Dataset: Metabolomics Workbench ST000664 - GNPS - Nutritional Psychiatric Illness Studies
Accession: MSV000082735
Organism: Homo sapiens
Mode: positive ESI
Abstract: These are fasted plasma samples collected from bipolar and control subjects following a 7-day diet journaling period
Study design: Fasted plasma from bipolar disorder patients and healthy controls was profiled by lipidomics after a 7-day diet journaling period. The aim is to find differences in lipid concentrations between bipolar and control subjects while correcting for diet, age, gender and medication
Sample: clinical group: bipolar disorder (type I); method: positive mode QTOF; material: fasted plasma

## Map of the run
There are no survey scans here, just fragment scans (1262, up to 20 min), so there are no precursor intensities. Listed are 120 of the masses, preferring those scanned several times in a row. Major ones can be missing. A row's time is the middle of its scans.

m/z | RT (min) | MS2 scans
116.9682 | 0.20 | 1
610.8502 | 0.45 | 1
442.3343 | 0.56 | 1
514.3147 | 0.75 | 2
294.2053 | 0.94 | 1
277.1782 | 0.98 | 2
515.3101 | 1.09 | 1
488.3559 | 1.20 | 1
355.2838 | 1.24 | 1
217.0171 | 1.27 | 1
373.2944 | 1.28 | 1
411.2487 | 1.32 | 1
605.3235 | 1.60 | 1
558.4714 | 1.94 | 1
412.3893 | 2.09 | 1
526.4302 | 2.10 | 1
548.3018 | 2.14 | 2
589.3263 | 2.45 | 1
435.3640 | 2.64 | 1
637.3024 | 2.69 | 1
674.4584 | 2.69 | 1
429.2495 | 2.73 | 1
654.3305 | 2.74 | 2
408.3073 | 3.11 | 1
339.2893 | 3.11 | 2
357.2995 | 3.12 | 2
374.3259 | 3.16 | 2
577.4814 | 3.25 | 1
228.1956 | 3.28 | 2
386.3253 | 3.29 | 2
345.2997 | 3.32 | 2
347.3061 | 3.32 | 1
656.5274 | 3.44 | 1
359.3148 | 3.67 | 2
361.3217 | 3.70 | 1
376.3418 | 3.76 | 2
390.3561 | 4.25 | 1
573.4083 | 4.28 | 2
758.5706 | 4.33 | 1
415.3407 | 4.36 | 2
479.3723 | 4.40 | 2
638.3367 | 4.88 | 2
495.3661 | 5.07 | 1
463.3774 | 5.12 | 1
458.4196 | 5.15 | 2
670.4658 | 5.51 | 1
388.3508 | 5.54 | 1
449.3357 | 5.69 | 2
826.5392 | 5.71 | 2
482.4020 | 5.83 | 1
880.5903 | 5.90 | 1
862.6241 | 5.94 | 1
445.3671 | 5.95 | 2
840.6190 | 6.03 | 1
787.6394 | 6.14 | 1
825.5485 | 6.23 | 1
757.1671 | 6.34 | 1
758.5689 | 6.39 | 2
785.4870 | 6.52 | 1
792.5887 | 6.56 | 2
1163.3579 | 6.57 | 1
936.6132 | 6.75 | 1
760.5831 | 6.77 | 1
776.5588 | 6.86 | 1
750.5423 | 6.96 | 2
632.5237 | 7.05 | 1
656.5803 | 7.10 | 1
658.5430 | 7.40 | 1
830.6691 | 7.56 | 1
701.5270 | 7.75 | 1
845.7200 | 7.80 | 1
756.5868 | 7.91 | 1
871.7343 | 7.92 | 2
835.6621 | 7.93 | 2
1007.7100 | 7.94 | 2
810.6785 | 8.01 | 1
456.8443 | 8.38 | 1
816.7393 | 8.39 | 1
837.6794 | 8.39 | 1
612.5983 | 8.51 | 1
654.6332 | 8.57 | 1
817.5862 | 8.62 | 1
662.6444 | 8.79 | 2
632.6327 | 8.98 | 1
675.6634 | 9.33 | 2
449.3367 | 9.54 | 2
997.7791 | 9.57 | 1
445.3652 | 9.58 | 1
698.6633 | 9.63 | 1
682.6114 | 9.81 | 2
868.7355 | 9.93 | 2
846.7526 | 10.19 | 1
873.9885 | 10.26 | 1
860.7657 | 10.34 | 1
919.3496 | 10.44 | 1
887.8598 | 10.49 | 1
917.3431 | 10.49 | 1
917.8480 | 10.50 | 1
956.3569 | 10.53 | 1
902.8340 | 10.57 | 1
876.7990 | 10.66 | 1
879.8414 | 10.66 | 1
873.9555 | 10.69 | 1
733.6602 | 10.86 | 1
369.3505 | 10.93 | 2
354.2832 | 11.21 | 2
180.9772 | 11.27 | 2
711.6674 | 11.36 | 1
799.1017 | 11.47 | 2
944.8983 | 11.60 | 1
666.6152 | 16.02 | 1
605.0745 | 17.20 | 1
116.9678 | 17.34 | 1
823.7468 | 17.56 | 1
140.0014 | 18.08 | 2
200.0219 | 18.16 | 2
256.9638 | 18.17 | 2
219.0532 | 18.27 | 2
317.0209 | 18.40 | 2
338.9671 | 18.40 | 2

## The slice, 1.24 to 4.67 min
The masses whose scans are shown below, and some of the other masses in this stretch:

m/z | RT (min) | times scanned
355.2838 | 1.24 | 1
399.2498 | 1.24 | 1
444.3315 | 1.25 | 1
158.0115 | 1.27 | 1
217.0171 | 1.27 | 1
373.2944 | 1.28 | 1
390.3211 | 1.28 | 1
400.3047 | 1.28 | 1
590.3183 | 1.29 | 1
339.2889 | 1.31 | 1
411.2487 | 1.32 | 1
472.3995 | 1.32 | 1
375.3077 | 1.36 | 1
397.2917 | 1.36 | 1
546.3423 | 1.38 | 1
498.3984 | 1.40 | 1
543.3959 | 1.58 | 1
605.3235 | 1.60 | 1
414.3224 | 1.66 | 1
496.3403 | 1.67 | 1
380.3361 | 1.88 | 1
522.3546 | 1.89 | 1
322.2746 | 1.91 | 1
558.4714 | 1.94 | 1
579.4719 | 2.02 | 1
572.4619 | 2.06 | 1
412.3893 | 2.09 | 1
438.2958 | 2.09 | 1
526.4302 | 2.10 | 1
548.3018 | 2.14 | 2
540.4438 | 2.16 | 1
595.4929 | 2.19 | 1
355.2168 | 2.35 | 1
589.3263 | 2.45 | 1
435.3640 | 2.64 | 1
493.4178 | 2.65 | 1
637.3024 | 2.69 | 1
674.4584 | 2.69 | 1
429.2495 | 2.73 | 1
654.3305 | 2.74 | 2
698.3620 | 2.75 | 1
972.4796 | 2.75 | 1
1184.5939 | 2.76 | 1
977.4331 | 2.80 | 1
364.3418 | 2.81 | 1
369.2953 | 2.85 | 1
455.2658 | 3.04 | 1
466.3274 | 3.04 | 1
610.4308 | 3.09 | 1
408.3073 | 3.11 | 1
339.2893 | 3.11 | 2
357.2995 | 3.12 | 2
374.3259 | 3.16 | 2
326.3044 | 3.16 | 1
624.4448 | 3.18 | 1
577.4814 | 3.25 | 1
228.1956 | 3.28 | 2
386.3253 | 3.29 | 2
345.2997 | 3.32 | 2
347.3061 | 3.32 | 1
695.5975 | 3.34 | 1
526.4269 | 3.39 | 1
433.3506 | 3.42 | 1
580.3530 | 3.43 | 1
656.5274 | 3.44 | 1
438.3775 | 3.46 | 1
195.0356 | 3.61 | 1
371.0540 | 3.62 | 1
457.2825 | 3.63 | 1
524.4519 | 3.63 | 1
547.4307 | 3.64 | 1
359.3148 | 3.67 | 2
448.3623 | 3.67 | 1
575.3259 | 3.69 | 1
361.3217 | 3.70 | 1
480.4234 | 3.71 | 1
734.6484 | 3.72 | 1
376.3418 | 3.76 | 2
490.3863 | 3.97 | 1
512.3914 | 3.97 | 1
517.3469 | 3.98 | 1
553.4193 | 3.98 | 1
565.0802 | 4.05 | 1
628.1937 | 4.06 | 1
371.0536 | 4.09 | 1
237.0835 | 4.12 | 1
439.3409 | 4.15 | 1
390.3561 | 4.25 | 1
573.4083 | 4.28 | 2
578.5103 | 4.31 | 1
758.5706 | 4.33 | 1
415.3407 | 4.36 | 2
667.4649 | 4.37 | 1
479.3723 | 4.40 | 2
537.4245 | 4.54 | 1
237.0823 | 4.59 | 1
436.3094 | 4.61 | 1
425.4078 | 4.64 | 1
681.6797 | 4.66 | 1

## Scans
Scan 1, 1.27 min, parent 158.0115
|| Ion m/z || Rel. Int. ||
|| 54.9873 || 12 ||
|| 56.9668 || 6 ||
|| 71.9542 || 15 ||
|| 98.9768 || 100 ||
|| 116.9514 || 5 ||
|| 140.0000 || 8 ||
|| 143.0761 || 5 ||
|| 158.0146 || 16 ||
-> Reads as inorganic or metal-containing ion. (p = 0.80)

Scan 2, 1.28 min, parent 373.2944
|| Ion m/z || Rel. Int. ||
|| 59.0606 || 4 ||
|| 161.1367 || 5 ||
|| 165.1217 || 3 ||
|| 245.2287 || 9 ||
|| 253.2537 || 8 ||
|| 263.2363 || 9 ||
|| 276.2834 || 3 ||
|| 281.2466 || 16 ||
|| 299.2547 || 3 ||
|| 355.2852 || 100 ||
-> A weak lead: MG 18:1;O, C21H40O5, [M+H]+. (p = 0.66).
Peak formulas, by exact mass: m/z 245.2287 C18H29+; m/z 253.2537 C17H33O+; m/z 263.2363 C18H31O+; m/z 281.2466 C18H33O2+ (loss of C3H8O3); m/z 355.2852 C21H39O4+ (loss of H2O)

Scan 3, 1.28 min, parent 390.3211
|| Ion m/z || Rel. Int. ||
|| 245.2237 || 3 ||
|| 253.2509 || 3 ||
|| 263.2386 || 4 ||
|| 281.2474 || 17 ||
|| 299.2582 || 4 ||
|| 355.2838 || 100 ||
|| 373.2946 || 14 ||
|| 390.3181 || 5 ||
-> Comes out with scan 2, and together they fit one molecule, C21H40O5, as [M+H]+ there and [M+NH4]+ here. So this ion is probably C21H44NO5+.
Peak formulas, by exact mass: m/z 263.2386 C18H31O+; m/z 281.2474 C18H33O2+; m/z 299.2582 C18H35O3+ (loss of C3H9NO2); m/z 355.2838 C21H39O4+ (loss of H2O + NH3); m/z 373.2946 C21H41O5+ (loss of NH3); m/z 390.3181 C21H44NO5+ (precursor)

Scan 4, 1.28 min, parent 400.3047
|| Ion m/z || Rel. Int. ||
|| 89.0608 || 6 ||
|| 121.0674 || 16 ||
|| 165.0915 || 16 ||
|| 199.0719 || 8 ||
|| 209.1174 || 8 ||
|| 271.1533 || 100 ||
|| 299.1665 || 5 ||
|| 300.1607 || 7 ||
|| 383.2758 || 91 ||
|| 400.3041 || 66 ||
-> [M+NH4]+ of C22H38O5; best candidate, uncertain: Triton X-45(n=4), CC(C)(C)CC(C)(C)c1ccc(OCCOCCOCCOCCO)cc1. A better scan would help confirm this. (p = 0.55).
Peak formulas, by exact mass: m/z 165.0915 C10H13O2+; m/z 209.1174 C12H17O3+; m/z 271.1533 C14H23O5+; m/z 400.3041 C22H42NO5+ (precursor)
Ranked candidates for C22H38O5 [M+NH4]+: Triton X-45(n=4), CC(C)(C)CC(C)(C)c1ccc(OCCOCCOCCOCCO)cc1 55%; CCCCCC(C)(C)c1ccc(OCCOCCOCCOCCO)cc1 3%; not listed 42%

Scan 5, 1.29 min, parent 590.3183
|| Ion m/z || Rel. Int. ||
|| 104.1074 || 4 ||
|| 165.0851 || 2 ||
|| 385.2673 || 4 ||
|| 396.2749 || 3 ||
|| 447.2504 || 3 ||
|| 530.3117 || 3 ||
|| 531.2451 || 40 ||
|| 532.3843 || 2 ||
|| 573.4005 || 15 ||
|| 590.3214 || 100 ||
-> Tentative composition C30H50NNaO7P+. A better scan would help confirm this.

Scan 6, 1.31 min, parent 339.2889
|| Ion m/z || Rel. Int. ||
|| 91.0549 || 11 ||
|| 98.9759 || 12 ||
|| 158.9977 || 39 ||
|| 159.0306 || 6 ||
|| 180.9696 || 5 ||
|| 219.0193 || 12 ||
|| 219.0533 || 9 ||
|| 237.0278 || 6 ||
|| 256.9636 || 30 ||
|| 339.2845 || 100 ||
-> Small ions: 91.0549 C7H7+. Often a marker: 91.0549 (benzyl or tropylium); isomers are possible.

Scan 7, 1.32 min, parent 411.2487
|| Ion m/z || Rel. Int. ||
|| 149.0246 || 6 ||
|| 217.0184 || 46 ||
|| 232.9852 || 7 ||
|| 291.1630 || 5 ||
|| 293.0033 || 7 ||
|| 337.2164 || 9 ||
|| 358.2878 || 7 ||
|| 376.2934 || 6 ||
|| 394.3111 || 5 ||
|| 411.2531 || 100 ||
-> Comes out with scan 2, and the two masses fit one molecule, C21H40O5, as [M+H]+ there and [M+K]+ here. So this ion is probably C21H40KO5+.

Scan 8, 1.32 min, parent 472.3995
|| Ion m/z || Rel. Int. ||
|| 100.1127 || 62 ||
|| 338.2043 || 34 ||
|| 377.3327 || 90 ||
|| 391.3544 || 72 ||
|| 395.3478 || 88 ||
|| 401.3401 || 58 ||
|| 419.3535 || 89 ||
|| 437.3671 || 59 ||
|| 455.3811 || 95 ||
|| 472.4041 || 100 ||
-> Tentative composition C27H54NO5+. A better scan would help confirm this.

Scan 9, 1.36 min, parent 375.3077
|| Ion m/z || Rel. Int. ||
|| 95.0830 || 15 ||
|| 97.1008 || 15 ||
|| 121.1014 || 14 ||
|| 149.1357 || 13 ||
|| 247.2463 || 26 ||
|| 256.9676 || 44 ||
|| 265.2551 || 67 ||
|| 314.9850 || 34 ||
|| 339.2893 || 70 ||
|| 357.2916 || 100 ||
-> Tentative composition C21H43O5+. Another ion of the same compound would help confirm this.

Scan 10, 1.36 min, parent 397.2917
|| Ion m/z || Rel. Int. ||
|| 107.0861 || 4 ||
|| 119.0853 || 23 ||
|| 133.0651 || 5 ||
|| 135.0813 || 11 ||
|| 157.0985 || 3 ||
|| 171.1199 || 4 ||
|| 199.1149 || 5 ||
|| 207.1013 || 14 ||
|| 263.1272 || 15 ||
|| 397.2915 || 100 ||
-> A weak lead: MG 18:0;O, C21H42O5, [M+Na]+. Another ion of the same compound would help confirm this. (p = 0.61).
Peak formulas, by exact mass: m/z 107.0861 C8H11+; m/z 119.0853 C9H11+; m/z 133.0651 C9H9O+; m/z 135.0813 C9H11O+; m/z 397.2915 C21H42NaO5+ (precursor)

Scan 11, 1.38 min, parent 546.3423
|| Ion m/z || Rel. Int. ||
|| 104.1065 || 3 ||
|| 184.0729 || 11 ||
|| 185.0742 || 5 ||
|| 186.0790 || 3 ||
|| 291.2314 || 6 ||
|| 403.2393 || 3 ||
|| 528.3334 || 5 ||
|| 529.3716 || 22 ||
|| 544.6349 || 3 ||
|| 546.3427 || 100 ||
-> Tentative composition C28H51NO7P+. The selected precursor is its M+2 isotope peak.

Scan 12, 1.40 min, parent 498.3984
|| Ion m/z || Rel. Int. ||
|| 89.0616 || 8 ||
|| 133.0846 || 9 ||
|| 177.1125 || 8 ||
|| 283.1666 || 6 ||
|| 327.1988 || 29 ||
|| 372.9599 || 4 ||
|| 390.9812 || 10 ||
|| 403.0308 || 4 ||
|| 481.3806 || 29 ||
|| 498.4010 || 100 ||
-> Tentative composition C25H56NO8+. A better scan would help confirm this.

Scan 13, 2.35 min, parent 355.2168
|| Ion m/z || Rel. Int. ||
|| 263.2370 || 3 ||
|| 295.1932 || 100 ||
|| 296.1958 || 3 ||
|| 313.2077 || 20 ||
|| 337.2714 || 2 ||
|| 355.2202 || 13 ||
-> Formula candidates: C22H28FN2O+ 0.27. Mass differences fit C2H2O to 313.2077.

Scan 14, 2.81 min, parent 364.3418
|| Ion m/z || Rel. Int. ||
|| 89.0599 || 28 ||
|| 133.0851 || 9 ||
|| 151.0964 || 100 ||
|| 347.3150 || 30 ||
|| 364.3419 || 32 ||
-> Likely 2-[2-(2-tetradecoxyethoxy)ethoxy]ethanol, CCCCCCCCCCCCCCOCCOCCOCCO or a close isomer (C20H42O4, [M+NH4]+). (p = 0.72).
Peak formulas, by exact mass: m/z 151.0964 C6H15O4+; m/z 347.3150 C20H43O4+ (loss of NH3); m/z 364.3419 C20H46NO4+ (precursor)

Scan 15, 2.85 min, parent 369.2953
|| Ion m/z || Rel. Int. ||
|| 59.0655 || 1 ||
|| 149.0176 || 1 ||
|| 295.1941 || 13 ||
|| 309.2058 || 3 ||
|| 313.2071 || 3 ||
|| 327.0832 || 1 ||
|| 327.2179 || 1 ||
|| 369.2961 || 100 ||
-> Elutes with scan 14, and together they fit one molecule, C20H42O4, as [M+NH4]+ there and [M+Na]+ here. That would make the ion C20H42NaO4+.

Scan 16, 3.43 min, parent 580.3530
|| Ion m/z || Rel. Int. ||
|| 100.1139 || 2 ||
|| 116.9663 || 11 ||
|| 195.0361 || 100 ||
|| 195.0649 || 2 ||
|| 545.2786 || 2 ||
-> Formula candidates: C28H56NO7P2+ 0.19.

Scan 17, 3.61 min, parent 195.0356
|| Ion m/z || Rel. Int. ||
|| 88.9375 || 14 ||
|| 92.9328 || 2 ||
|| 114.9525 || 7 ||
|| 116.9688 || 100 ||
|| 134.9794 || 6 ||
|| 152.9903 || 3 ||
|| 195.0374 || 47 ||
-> Reads as inorganic or metal-containing ion. (p = 0.80)

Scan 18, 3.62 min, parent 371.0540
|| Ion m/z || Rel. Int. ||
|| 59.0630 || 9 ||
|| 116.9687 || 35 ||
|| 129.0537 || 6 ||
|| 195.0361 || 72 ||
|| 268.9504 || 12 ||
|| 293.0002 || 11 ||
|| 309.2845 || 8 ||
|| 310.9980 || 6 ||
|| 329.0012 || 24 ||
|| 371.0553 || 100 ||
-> Reads as metal adduct ion. (p = 0.78)

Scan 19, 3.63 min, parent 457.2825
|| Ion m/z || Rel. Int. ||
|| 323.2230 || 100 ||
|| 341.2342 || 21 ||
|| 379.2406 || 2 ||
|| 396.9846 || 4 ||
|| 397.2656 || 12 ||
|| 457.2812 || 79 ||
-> Formula candidates: C30H37N2O2+ 0.20. Mass differences fit C2H4O2 to 397.2656.

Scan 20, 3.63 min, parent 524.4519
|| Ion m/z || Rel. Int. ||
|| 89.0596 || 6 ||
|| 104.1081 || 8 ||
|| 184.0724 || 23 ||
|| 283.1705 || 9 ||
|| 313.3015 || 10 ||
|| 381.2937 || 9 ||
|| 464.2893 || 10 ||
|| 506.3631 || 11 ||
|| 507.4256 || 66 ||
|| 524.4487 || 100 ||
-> Mass differences fit NH3 to 507.4256. Small ions: 104.1081 C5H14NO+, 89.0596 C4H9O2+.

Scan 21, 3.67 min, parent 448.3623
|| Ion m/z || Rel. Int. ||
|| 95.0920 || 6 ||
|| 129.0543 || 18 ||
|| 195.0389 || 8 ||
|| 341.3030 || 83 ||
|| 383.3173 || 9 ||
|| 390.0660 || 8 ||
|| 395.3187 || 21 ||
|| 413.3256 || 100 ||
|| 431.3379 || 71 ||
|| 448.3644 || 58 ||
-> Tentative composition C24H50NO6+.
Peak formulas, by exact mass: m/z 129.0543 C6H9O3+; m/z 383.3173 C23H43O4+; m/z 395.3187 C24H43O4+ (loss of 2 H2O + NH3); m/z 413.3256 C24H45O5+ (loss of H2O + NH3); m/z 431.3379 C24H47O6+ (loss of NH3); m/z 448.3644 C24H50NO6+ (precursor)

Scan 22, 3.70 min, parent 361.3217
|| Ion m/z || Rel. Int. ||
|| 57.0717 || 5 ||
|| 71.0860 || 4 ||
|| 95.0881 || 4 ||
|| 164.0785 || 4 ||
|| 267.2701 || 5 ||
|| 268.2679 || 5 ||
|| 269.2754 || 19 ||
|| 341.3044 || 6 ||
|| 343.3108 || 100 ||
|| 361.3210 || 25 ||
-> The ion is C21H43O4+. The selected precursor is its M+2 isotope peak.

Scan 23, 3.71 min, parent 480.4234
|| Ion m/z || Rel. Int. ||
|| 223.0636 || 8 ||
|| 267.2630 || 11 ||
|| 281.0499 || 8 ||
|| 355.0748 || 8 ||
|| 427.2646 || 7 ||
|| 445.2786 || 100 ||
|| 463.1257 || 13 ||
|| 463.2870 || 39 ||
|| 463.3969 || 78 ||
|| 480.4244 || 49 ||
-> The ion is C26H58NO6+. A better scan would help confirm this.

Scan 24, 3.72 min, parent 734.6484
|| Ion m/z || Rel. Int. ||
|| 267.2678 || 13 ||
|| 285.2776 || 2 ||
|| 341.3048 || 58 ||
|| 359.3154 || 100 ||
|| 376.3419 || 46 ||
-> A weak lead: MG 18:0, C21H42O4, [2M+NH4]+. Another ion of the same compound would help confirm this. (p = 0.70).
Peak formulas, by exact mass: m/z 267.2678 C18H35O+; m/z 341.3048 C21H41O3+; m/z 359.3154 C21H43O4+; m/z 376.3419 C21H46NO4+

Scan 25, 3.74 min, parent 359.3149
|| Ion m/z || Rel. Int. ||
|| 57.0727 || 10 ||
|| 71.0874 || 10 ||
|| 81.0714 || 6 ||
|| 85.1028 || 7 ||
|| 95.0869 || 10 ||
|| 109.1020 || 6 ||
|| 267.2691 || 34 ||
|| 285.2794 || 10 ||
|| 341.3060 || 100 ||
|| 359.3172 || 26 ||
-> Comes out with scan 24, and together they fit one molecule, C21H42O4, as [2M+NH4]+ there and [M+H]+ here. Level 3: C21H42O4 | [M+H]+ | MG 18:0 or isomer. Belongs to monoacylglycerol.
Peak formulas, by exact mass: m/z 95.0869 C7H11+; m/z 109.1020 C8H13+; m/z 267.2691 C18H35O+ (loss of C3H8O3); m/z 285.2794 C18H37O2+ (loss of C3H6O2); m/z 341.3060 C21H41O3+ (loss of H2O); m/z 359.3172 C21H43O4+ (precursor)

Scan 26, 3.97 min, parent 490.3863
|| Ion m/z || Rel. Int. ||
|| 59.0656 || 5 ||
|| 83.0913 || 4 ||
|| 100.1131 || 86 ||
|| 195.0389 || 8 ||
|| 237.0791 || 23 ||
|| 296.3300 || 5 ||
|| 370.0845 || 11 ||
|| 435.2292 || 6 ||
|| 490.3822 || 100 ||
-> Formula candidates: C30H52NO4+ 0.29. Small ions: 100.1131 C6H14N+.

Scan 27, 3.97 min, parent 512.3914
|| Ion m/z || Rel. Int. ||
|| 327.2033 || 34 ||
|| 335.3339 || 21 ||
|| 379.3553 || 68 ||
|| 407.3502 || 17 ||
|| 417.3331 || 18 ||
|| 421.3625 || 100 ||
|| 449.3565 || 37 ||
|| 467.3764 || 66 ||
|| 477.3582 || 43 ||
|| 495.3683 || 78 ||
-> Mass differences fit NH3 to 495.3683, H2O + NH3 to 477.3582.

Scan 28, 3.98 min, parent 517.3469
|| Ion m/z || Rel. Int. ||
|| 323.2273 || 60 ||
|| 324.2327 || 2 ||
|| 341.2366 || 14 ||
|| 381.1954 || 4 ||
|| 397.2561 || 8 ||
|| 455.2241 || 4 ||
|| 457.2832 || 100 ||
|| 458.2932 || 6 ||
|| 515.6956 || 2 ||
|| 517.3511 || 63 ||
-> The ion is C29H50NaO6+. Another ion of the same compound would help confirm this. Some main peaks are unassigned, so the spectrum may be mixed.

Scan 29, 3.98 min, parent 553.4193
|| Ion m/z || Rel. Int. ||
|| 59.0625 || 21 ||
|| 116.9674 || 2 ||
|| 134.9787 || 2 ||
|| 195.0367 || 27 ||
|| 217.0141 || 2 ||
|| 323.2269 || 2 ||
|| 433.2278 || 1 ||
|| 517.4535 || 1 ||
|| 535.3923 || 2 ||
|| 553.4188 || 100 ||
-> Tentative composition C31H57N2O6+. Another ion of the same compound would help confirm this.

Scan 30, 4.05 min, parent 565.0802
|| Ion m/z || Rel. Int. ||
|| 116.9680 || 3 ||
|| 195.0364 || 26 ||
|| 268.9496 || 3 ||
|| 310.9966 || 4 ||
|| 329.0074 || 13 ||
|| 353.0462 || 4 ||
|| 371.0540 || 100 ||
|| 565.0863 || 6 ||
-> Formula candidates: C27H22N2O8PS+ 0.10.

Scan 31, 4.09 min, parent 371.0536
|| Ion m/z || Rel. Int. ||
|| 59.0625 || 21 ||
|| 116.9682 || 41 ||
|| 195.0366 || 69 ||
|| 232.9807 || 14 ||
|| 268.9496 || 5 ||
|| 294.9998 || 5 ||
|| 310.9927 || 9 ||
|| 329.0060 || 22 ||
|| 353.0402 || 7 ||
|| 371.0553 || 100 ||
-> Reads as metal adduct ion. (p = 0.78)

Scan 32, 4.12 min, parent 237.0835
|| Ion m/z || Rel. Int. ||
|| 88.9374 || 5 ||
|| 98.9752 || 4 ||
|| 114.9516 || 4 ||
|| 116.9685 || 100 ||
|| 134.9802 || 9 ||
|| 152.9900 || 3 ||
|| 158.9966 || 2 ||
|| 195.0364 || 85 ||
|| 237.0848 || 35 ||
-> Reads as inorganic or metal-containing ion. (p = 0.93)

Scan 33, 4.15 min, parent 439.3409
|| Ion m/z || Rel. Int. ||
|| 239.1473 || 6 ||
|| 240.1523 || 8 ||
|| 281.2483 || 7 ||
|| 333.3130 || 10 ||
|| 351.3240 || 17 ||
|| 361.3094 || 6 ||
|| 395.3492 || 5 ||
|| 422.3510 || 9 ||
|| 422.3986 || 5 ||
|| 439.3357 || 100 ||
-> No annotation.

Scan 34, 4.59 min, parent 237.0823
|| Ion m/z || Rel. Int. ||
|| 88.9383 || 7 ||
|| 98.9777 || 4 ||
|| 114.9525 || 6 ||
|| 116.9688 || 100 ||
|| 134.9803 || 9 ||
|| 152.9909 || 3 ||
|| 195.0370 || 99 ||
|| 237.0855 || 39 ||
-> Reads as inorganic or metal-containing ion. (p = 0.93)

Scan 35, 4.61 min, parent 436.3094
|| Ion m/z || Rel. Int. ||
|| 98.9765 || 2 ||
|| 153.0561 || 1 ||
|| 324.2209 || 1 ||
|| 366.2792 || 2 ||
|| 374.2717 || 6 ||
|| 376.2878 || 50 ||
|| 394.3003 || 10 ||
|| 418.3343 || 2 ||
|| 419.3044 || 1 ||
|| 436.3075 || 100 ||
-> Formula candidates: C22H46NO5S+ 0.13. Mass differences fit C2H2O to 394.3003.

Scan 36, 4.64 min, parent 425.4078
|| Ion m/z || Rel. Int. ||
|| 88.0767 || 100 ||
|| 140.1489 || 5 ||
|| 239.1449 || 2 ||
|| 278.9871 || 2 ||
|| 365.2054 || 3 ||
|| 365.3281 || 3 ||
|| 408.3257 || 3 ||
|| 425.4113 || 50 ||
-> Formula candidates: C26H53N2O2+ 0.35. Small ions: 88.0767 C4H10NO+.

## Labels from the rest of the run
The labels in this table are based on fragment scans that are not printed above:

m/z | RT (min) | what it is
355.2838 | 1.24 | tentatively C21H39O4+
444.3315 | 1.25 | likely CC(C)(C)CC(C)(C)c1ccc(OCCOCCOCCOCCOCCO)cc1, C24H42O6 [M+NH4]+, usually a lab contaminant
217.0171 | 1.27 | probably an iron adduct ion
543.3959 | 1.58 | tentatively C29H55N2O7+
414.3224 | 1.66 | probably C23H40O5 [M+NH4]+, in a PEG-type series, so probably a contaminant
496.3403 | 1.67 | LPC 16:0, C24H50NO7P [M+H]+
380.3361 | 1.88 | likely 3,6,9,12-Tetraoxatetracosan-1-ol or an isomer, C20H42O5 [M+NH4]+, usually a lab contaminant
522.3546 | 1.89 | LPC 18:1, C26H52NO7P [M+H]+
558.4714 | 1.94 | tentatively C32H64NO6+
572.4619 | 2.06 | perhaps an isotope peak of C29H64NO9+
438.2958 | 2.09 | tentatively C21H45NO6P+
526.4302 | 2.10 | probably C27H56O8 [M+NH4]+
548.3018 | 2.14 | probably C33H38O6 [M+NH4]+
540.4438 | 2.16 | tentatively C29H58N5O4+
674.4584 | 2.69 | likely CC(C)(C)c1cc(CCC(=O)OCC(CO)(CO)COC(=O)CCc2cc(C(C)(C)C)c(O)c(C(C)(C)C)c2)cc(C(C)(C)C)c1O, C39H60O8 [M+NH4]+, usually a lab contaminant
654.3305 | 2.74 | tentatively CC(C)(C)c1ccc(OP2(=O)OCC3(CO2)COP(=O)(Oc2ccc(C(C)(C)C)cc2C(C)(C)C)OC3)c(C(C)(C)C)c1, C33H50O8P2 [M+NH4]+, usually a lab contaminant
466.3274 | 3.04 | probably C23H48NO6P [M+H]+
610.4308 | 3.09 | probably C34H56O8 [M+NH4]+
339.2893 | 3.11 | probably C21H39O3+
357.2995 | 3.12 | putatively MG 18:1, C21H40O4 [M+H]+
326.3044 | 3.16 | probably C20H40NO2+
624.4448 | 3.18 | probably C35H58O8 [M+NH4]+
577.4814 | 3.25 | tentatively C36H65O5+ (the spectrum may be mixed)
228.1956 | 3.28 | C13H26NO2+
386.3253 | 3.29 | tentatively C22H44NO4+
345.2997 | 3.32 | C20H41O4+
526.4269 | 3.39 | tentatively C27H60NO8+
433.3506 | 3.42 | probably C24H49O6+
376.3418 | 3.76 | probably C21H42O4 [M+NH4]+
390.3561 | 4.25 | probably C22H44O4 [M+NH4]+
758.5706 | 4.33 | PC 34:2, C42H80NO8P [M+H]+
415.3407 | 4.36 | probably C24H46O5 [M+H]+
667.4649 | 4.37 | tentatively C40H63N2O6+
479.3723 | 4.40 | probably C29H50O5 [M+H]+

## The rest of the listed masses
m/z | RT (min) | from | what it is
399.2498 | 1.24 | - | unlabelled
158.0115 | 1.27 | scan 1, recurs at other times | probably an inorganic or metal-containing ion (perhaps background, or a peak's tail)
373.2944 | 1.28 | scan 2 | tentatively MG 18:1;O, C21H40O5 [M+H]+
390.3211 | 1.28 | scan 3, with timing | probably [M+NH4]+ of the molecule that gives 373.2944 (tentatively MG 18:1;O)
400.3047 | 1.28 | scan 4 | tentatively Triton X-45(n=4), C22H38O5 [M+NH4]+, usually a lab contaminant
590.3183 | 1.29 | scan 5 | tentatively C30H50NNaO7P+
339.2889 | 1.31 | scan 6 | unlabelled
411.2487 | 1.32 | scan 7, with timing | probably [M+K]+ of the molecule that gives 373.2944 (tentatively MG 18:1;O)
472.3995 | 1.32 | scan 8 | tentatively C27H54NO5+
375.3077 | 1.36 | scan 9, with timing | probably [M+H]+ of the molecule that gives 397.2917 (tentatively MG 18:0;O)
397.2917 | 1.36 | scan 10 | tentatively MG 18:0;O, C21H42O5 [M+Na]+
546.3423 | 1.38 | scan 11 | perhaps an isotope peak of C28H51NO7P+
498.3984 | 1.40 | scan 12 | tentatively C25H56NO8+
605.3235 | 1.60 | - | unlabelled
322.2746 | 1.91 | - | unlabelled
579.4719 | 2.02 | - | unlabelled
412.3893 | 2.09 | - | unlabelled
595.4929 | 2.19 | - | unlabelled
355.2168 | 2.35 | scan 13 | unlabelled
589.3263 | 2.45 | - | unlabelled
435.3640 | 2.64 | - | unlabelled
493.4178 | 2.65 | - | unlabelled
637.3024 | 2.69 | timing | probably [M+H]+ of the molecule that gives 654.3305 (C33H50O8P2), usually a lab contaminant
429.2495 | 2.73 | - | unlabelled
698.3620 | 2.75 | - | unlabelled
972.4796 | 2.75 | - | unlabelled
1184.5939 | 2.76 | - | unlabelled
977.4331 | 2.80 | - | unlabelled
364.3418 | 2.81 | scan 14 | likely 2-[2-(2-tetradecoxyethoxy)ethoxy]ethanol or an isomer, C20H42O4 [M+NH4]+, usually a lab contaminant
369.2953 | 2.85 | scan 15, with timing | probably [M+Na]+ of the molecule that gives 364.3418 (likely 2-[2-(2-tetradecoxyethoxy)ethoxy]ethanol or an isomer), usually a lab contaminant
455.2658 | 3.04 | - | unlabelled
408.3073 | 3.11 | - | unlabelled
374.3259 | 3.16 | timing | probably [M+NH4]+ of the molecule that gives 357.2995 (putatively MG 18:1)
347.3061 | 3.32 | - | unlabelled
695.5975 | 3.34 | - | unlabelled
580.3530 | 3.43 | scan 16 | unlabelled
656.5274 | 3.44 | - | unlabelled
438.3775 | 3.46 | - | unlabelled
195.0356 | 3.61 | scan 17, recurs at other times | probably an inorganic or metal-containing ion (perhaps background, or a peak's tail)
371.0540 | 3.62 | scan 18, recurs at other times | probably a metal adduct ion (perhaps background, or a peak's tail)
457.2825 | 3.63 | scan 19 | unlabelled
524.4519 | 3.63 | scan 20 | unlabelled
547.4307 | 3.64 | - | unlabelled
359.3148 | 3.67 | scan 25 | tentatively MG 18:0 or an isomer, C21H42O4 [M+H]+
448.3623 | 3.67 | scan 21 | tentatively C24H50NO6+
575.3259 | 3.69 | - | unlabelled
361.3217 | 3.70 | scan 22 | perhaps an isotope peak of C21H43O4+
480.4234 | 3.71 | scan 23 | probably C26H58NO6+
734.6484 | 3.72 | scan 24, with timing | probably [2M+NH4]+ of the molecule that gives 359.3148 (tentatively MG 18:0 or an isomer)
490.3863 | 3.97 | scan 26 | unlabelled
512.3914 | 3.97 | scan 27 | unlabelled
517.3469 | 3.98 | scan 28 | probably C29H50NaO6+ (the spectrum may be mixed)
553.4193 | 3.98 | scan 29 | tentatively C31H57N2O6+
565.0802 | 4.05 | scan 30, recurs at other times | unlabelled (perhaps background, or a peak's tail)
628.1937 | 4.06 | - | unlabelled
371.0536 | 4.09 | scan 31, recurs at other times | probably a metal adduct ion (perhaps background, or a peak's tail)
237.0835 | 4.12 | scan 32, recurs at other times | probably an inorganic or metal-containing ion (perhaps background, or a peak's tail)
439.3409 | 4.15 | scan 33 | unlabelled
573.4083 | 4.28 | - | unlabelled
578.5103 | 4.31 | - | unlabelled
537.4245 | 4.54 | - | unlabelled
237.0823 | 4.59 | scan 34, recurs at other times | probably an inorganic or metal-containing ion (perhaps background, or a peak's tail)
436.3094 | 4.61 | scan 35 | unlabelled
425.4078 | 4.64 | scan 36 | unlabelled
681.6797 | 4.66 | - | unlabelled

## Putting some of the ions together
- At 1.28 min, 3 masses probably come from one molecule, tentatively MG 18:1;O (C21H40O5): 373.2944 [M+H]+, 390.3211 [M+NH4]+ and 411.2487 [M+K]+.
- At 1.36 min, 2 masses probably come from one molecule, tentatively MG 18:0;O (C21H42O5): 397.2917 [M+Na]+ and 375.3077 [M+H]+.
- At 2.74 min, 2 masses probably come from one molecule, tentatively CC(C)(C)c1ccc(OP2(=O)OCC3(CO2)COP(=O)(Oc2ccc(C(C)(C)C)cc2C(C)(C)C)OC3)c(C(C)(C)C)c1 (C33H50O8P2), usually a lab contaminant: 654.3305 [M+NH4]+ and 637.3024 [M+H]+.
- At 2.81 min, 2 masses probably come from one molecule, likely 2-[2-(2-tetradecoxyethoxy)ethoxy]ethanol or an isomer (C20H42O4), usually a lab contaminant: 364.3418 [M+NH4]+ and 369.2953 [M+Na]+.
- At 3.12 min, 2 masses probably come from one molecule, putatively MG 18:1 (C21H40O4): 357.2995 [M+H]+ and 374.3259 [M+NH4]+.
- At 3.67 min, 2 masses probably come from one molecule, tentatively MG 18:0 or an isomer (C21H42O4): 359.3148 [M+H]+ and 734.6484 [2M+NH4]+.